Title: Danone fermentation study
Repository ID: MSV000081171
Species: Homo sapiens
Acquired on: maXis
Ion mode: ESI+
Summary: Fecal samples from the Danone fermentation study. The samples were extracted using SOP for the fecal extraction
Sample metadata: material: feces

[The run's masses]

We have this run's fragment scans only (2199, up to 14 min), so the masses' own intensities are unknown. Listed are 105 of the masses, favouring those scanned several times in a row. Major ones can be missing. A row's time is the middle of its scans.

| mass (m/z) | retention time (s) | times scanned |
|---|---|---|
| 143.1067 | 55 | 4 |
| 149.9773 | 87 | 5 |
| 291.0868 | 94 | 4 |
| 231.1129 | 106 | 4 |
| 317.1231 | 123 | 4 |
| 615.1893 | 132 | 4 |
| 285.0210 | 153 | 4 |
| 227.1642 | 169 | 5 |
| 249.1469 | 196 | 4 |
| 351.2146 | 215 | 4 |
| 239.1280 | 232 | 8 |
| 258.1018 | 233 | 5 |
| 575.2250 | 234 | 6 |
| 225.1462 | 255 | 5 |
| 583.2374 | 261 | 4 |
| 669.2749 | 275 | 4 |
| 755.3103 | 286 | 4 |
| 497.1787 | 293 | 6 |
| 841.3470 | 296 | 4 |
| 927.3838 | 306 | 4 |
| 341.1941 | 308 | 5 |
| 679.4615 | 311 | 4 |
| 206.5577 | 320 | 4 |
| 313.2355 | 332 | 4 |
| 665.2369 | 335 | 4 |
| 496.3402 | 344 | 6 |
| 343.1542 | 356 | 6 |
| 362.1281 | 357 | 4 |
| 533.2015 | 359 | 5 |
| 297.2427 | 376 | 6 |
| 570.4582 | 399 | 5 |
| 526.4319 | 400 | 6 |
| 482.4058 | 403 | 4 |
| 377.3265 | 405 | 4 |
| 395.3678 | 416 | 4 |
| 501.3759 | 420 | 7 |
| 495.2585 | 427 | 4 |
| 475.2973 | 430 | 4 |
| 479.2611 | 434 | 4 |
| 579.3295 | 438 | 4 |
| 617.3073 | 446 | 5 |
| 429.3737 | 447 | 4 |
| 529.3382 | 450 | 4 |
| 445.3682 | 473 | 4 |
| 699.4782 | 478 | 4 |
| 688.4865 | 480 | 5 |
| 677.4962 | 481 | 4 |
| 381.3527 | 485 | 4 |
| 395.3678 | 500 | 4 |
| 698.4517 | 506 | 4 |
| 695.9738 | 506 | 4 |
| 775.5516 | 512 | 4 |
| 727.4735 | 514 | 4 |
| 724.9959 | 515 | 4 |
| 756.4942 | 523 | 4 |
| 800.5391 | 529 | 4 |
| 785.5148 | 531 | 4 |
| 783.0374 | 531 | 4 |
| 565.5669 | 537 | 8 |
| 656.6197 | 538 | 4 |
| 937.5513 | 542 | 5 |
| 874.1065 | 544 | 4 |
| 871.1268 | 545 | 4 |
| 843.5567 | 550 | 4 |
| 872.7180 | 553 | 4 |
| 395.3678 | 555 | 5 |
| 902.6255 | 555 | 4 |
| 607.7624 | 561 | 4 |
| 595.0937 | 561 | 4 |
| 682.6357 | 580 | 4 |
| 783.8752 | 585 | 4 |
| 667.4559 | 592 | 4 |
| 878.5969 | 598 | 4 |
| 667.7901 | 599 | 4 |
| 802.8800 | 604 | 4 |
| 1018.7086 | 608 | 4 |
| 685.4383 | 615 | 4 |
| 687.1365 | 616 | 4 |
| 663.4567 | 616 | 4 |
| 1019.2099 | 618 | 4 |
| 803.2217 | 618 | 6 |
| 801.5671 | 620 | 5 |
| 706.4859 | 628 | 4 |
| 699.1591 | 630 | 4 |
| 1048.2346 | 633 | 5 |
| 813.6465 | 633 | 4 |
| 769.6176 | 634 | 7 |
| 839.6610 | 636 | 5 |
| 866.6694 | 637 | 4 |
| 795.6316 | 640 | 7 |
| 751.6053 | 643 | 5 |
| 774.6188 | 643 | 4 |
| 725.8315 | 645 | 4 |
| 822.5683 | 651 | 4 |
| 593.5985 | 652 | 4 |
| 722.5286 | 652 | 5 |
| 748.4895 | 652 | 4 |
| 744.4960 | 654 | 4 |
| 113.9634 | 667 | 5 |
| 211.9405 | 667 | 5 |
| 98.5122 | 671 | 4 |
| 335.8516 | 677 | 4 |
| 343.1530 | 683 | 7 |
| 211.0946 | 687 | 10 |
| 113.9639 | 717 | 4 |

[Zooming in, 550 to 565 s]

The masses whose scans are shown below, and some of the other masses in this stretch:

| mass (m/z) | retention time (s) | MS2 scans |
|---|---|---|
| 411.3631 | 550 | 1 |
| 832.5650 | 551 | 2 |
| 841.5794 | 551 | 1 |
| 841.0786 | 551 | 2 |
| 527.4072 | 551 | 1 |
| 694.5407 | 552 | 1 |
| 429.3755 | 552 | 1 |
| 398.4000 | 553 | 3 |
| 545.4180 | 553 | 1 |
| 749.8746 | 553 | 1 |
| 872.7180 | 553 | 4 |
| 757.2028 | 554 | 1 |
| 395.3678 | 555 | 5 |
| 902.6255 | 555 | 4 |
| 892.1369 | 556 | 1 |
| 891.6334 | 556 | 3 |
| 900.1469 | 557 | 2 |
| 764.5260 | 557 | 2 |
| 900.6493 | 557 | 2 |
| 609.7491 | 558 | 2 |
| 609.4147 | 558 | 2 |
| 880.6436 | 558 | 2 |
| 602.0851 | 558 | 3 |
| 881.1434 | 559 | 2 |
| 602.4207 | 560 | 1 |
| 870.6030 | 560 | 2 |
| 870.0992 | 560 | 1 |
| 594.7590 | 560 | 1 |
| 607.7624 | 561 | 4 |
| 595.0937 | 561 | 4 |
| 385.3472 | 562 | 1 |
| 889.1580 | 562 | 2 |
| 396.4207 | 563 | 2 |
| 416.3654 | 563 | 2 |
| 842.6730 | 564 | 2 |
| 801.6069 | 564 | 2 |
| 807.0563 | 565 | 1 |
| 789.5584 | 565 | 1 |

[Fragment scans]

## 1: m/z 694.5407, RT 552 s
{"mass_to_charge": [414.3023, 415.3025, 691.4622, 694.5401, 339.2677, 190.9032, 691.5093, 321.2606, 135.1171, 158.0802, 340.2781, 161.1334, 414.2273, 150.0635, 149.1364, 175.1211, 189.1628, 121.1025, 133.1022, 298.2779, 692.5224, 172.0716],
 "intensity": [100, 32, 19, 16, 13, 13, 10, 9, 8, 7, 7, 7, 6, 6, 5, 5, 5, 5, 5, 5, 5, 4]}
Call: Best ion formula, uncertain: C44H72NO5+. This scan alone may not settle the call.

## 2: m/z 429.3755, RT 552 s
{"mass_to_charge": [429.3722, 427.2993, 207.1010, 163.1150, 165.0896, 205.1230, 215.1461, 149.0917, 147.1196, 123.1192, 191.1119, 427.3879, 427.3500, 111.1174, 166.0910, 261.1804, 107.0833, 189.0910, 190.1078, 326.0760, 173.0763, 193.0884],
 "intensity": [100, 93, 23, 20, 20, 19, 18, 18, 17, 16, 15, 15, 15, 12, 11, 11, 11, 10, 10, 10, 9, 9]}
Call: Fragments with one fitting formula: 149.0917 C5H13N2O3+, 111.1174 C8H15+.

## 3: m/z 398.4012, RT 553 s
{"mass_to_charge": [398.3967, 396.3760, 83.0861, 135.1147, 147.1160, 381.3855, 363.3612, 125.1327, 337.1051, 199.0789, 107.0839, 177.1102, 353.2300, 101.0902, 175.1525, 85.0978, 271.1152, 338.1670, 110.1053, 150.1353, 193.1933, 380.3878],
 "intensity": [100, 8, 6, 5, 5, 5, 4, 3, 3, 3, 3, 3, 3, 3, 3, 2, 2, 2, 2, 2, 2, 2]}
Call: Best ion formula, uncertain: C25H52NO2+. This scan alone may not settle the call.

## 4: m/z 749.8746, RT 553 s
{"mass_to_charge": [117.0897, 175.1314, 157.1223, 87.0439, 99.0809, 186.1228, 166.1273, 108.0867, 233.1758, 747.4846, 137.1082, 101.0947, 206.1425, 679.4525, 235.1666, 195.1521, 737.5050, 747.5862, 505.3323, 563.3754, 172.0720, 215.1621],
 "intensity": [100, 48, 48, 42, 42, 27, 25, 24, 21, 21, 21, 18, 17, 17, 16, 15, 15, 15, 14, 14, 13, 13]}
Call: Fragments with one fitting formula: 157.1223 C9H17O2+, 99.0809 C6H11O+, 87.0439 C4H7O2+.

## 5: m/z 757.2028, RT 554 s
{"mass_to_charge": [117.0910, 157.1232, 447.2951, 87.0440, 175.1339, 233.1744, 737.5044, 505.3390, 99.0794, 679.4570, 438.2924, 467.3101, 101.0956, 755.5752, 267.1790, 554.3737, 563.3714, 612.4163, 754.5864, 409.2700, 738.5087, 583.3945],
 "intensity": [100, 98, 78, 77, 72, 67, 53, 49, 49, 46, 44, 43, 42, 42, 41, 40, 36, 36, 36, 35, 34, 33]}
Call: Fragments with one fitting formula: 117.0910 C6H13O2+, 87.0440 C4H7O2+.

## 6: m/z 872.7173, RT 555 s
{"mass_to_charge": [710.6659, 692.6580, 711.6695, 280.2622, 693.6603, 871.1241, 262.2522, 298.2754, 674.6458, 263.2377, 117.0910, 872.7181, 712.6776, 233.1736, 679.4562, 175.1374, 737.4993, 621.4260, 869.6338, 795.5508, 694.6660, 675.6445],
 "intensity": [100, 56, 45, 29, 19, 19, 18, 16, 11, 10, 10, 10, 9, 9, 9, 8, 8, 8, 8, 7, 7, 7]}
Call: Ion C50H98NO10+, likely [M+H]+ of C50H97NO10; structure open. Class: Sphingolipids.
Annotated peaks: 117.0910 C6H13O2+; 233.1736 C12H25O4+; 262.2522 C18H32N+; 263.2377 C18H31O+; 280.2622 C18H34NO+; 298.2754 C18H36NO2+; 674.6458 C44H84NO3+; 675.6445 C48H83O+; 692.6580 C44H86NO4+; 710.6659 C44H88NO5+; 712.6776 C44H90NO5+; 872.7181 precursor

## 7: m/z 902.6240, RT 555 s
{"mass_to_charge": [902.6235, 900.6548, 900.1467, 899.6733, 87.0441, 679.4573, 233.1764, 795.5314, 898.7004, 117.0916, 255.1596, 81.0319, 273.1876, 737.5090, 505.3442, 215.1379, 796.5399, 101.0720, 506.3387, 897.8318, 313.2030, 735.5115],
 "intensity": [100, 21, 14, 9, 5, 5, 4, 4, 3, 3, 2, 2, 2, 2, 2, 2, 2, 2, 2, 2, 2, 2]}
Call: Fragments with one fitting formula: 117.0916 C6H13O2+, 87.0441 C4H7O2+.

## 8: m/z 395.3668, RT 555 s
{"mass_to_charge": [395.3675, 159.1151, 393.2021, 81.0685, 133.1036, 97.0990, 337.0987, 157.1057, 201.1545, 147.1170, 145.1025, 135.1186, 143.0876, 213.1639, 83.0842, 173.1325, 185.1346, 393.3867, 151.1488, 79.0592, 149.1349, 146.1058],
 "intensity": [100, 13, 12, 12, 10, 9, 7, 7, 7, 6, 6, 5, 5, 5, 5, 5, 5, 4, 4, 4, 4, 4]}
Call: Best ion formula, uncertain: C29H47+.

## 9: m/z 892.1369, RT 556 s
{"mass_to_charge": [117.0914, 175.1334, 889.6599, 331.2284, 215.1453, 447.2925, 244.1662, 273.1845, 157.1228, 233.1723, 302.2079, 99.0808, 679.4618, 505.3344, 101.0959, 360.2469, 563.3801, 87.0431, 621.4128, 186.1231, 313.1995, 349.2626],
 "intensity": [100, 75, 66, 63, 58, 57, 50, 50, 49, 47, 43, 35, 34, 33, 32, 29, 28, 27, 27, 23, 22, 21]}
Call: Fragments with one fitting formula: 157.1228 C9H17O2+, 117.0914 C6H13O2+, 99.0808 C6H11O+, 87.0431 C4H7O2+.

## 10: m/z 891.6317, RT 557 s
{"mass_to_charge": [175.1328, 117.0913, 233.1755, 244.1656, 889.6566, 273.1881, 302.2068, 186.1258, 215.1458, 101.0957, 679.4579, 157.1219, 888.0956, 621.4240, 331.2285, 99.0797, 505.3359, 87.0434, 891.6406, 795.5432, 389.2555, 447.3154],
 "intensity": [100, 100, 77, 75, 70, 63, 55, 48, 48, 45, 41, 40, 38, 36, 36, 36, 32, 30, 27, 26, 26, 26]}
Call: Fragments with one fitting formula: 117.0913 C6H13O2+, 87.0434 C4H7O2+.

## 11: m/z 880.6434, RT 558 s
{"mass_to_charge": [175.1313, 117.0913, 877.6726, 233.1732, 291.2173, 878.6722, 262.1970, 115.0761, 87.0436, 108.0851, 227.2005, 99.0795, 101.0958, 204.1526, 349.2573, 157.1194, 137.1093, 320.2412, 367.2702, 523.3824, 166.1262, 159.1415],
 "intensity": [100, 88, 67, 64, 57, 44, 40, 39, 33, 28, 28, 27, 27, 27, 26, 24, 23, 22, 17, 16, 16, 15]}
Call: Fragments with one fitting formula: 117.0913 C6H13O2+, 115.0761 C6H11O2+, 87.0436 C4H7O2+.

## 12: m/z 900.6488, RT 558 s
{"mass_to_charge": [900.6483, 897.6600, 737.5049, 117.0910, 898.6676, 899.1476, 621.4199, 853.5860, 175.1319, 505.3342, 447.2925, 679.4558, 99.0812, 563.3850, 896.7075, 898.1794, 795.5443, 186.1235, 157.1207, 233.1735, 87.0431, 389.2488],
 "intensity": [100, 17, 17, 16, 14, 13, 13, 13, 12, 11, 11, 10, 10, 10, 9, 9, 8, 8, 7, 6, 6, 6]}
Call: Fragments with one fitting formula: 117.0910 C6H13O2+, 99.0812 C6H11O+, 87.0431 C4H7O2+.

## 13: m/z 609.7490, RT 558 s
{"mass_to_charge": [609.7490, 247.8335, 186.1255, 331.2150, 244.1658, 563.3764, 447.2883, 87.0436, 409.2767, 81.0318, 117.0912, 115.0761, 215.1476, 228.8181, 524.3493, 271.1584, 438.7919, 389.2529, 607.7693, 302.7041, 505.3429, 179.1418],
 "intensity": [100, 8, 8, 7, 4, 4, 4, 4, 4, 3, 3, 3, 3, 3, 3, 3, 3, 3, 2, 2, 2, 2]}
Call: Fragments with one fitting formula: 117.0912 C6H13O2+, 115.0761 C6H11O2+, 87.0436 C4H7O2+.

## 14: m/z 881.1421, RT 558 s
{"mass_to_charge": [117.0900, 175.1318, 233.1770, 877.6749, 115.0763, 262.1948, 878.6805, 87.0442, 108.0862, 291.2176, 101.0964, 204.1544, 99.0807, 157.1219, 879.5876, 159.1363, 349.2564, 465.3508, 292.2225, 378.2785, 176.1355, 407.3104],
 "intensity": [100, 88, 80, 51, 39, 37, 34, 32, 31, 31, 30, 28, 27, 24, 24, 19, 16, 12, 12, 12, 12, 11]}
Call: Fragments with one fitting formula: 101.0964 C6H13O+, 99.0807 C6H11O+, 87.0442 C4H7O2+.

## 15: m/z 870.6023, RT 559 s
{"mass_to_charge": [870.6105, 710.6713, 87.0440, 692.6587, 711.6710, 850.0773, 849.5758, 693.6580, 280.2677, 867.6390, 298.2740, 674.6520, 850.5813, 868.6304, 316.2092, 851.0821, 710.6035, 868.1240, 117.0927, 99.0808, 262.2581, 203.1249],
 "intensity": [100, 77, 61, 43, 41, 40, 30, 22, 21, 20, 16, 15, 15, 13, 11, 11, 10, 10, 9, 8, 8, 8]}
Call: Fragments with one fitting formula: 99.0808 C6H11O+, 87.0440 C4H7O2+.

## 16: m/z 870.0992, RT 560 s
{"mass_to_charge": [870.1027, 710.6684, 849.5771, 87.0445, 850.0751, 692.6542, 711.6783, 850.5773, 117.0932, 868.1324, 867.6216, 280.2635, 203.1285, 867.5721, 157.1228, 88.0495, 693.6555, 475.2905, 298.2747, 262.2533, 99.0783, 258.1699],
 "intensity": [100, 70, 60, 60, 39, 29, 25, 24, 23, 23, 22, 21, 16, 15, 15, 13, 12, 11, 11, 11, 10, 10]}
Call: Fragments with one fitting formula: 157.1228 C9H17O2+, 87.0445 C4H7O2+.

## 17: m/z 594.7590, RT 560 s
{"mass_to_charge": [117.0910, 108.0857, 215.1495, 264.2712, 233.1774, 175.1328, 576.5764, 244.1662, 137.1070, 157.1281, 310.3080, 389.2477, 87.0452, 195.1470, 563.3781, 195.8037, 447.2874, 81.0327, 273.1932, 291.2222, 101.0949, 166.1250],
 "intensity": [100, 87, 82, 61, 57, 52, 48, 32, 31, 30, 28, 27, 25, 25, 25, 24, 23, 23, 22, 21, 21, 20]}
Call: Fragments with one fitting formula: 137.1070 C8H13N2+, 117.0910 C6H13O2+.

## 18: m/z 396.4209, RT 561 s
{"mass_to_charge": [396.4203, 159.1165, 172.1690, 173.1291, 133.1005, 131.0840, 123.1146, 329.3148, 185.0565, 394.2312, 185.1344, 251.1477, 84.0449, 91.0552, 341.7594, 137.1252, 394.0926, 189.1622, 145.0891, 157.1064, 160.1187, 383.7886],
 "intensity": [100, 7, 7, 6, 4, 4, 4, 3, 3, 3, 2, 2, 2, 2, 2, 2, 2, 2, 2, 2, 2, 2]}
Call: Best ion formula, uncertain: C26H54NO+. This scan alone may not settle the call.

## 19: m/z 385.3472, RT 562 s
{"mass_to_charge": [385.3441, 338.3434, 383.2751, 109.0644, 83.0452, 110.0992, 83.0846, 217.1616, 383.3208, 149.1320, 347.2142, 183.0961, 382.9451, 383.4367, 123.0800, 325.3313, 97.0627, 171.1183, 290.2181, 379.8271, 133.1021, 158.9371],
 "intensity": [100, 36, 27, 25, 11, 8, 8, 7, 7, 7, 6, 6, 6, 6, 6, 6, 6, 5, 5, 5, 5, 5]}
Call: Best ion formula, uncertain: C27H45O+.

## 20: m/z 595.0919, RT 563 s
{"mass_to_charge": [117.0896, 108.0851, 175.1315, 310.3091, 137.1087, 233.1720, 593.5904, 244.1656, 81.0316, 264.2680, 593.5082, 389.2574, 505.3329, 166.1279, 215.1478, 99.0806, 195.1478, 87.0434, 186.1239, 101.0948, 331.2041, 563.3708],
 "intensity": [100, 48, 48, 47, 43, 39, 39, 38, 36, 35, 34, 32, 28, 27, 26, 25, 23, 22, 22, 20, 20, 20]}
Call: Fragments with one fitting formula: 99.0806 C6H11O+, 87.0434 C4H7O2+.

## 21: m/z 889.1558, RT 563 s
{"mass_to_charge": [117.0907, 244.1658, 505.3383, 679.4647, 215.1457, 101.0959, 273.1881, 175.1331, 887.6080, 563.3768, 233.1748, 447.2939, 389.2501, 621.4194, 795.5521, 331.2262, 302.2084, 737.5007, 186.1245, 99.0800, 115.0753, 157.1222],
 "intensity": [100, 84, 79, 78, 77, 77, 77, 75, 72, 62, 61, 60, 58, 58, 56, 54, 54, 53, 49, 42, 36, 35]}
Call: Fragments with one fitting formula: 157.1222 C9H17O2+, 115.0753 C6H11O2+.

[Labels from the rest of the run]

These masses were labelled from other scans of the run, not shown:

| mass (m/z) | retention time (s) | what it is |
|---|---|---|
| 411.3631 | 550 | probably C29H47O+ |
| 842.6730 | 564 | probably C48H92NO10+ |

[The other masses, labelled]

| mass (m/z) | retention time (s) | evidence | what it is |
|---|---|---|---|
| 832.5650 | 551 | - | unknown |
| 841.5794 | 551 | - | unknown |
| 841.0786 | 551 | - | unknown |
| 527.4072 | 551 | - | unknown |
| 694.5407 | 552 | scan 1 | tentatively C44H72NO5+ |
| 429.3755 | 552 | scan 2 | unknown |
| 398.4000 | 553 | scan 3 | tentatively C25H52NO2+ |
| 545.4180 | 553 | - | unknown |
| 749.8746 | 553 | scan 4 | unknown |
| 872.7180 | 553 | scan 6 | probably C50H97NO10 [M+H]+ |
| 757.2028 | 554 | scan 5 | unknown |
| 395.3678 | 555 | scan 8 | tentatively C29H47+ |
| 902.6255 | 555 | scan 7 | unknown |
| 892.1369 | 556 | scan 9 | unknown |
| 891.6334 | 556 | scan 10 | unknown |
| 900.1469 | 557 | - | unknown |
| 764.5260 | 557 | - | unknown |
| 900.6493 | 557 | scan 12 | unknown |
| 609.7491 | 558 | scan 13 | unknown |
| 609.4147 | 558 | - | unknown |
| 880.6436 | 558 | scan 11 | unknown |
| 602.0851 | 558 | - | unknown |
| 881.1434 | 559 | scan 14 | unknown |
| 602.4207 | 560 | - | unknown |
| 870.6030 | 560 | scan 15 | unknown |
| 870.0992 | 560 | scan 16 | unknown |
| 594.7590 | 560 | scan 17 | unknown |
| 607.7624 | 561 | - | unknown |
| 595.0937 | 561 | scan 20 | unknown |
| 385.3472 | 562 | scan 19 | tentatively C27H45O+ |
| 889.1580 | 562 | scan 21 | unknown |
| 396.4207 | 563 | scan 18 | tentatively C26H54NO+ |
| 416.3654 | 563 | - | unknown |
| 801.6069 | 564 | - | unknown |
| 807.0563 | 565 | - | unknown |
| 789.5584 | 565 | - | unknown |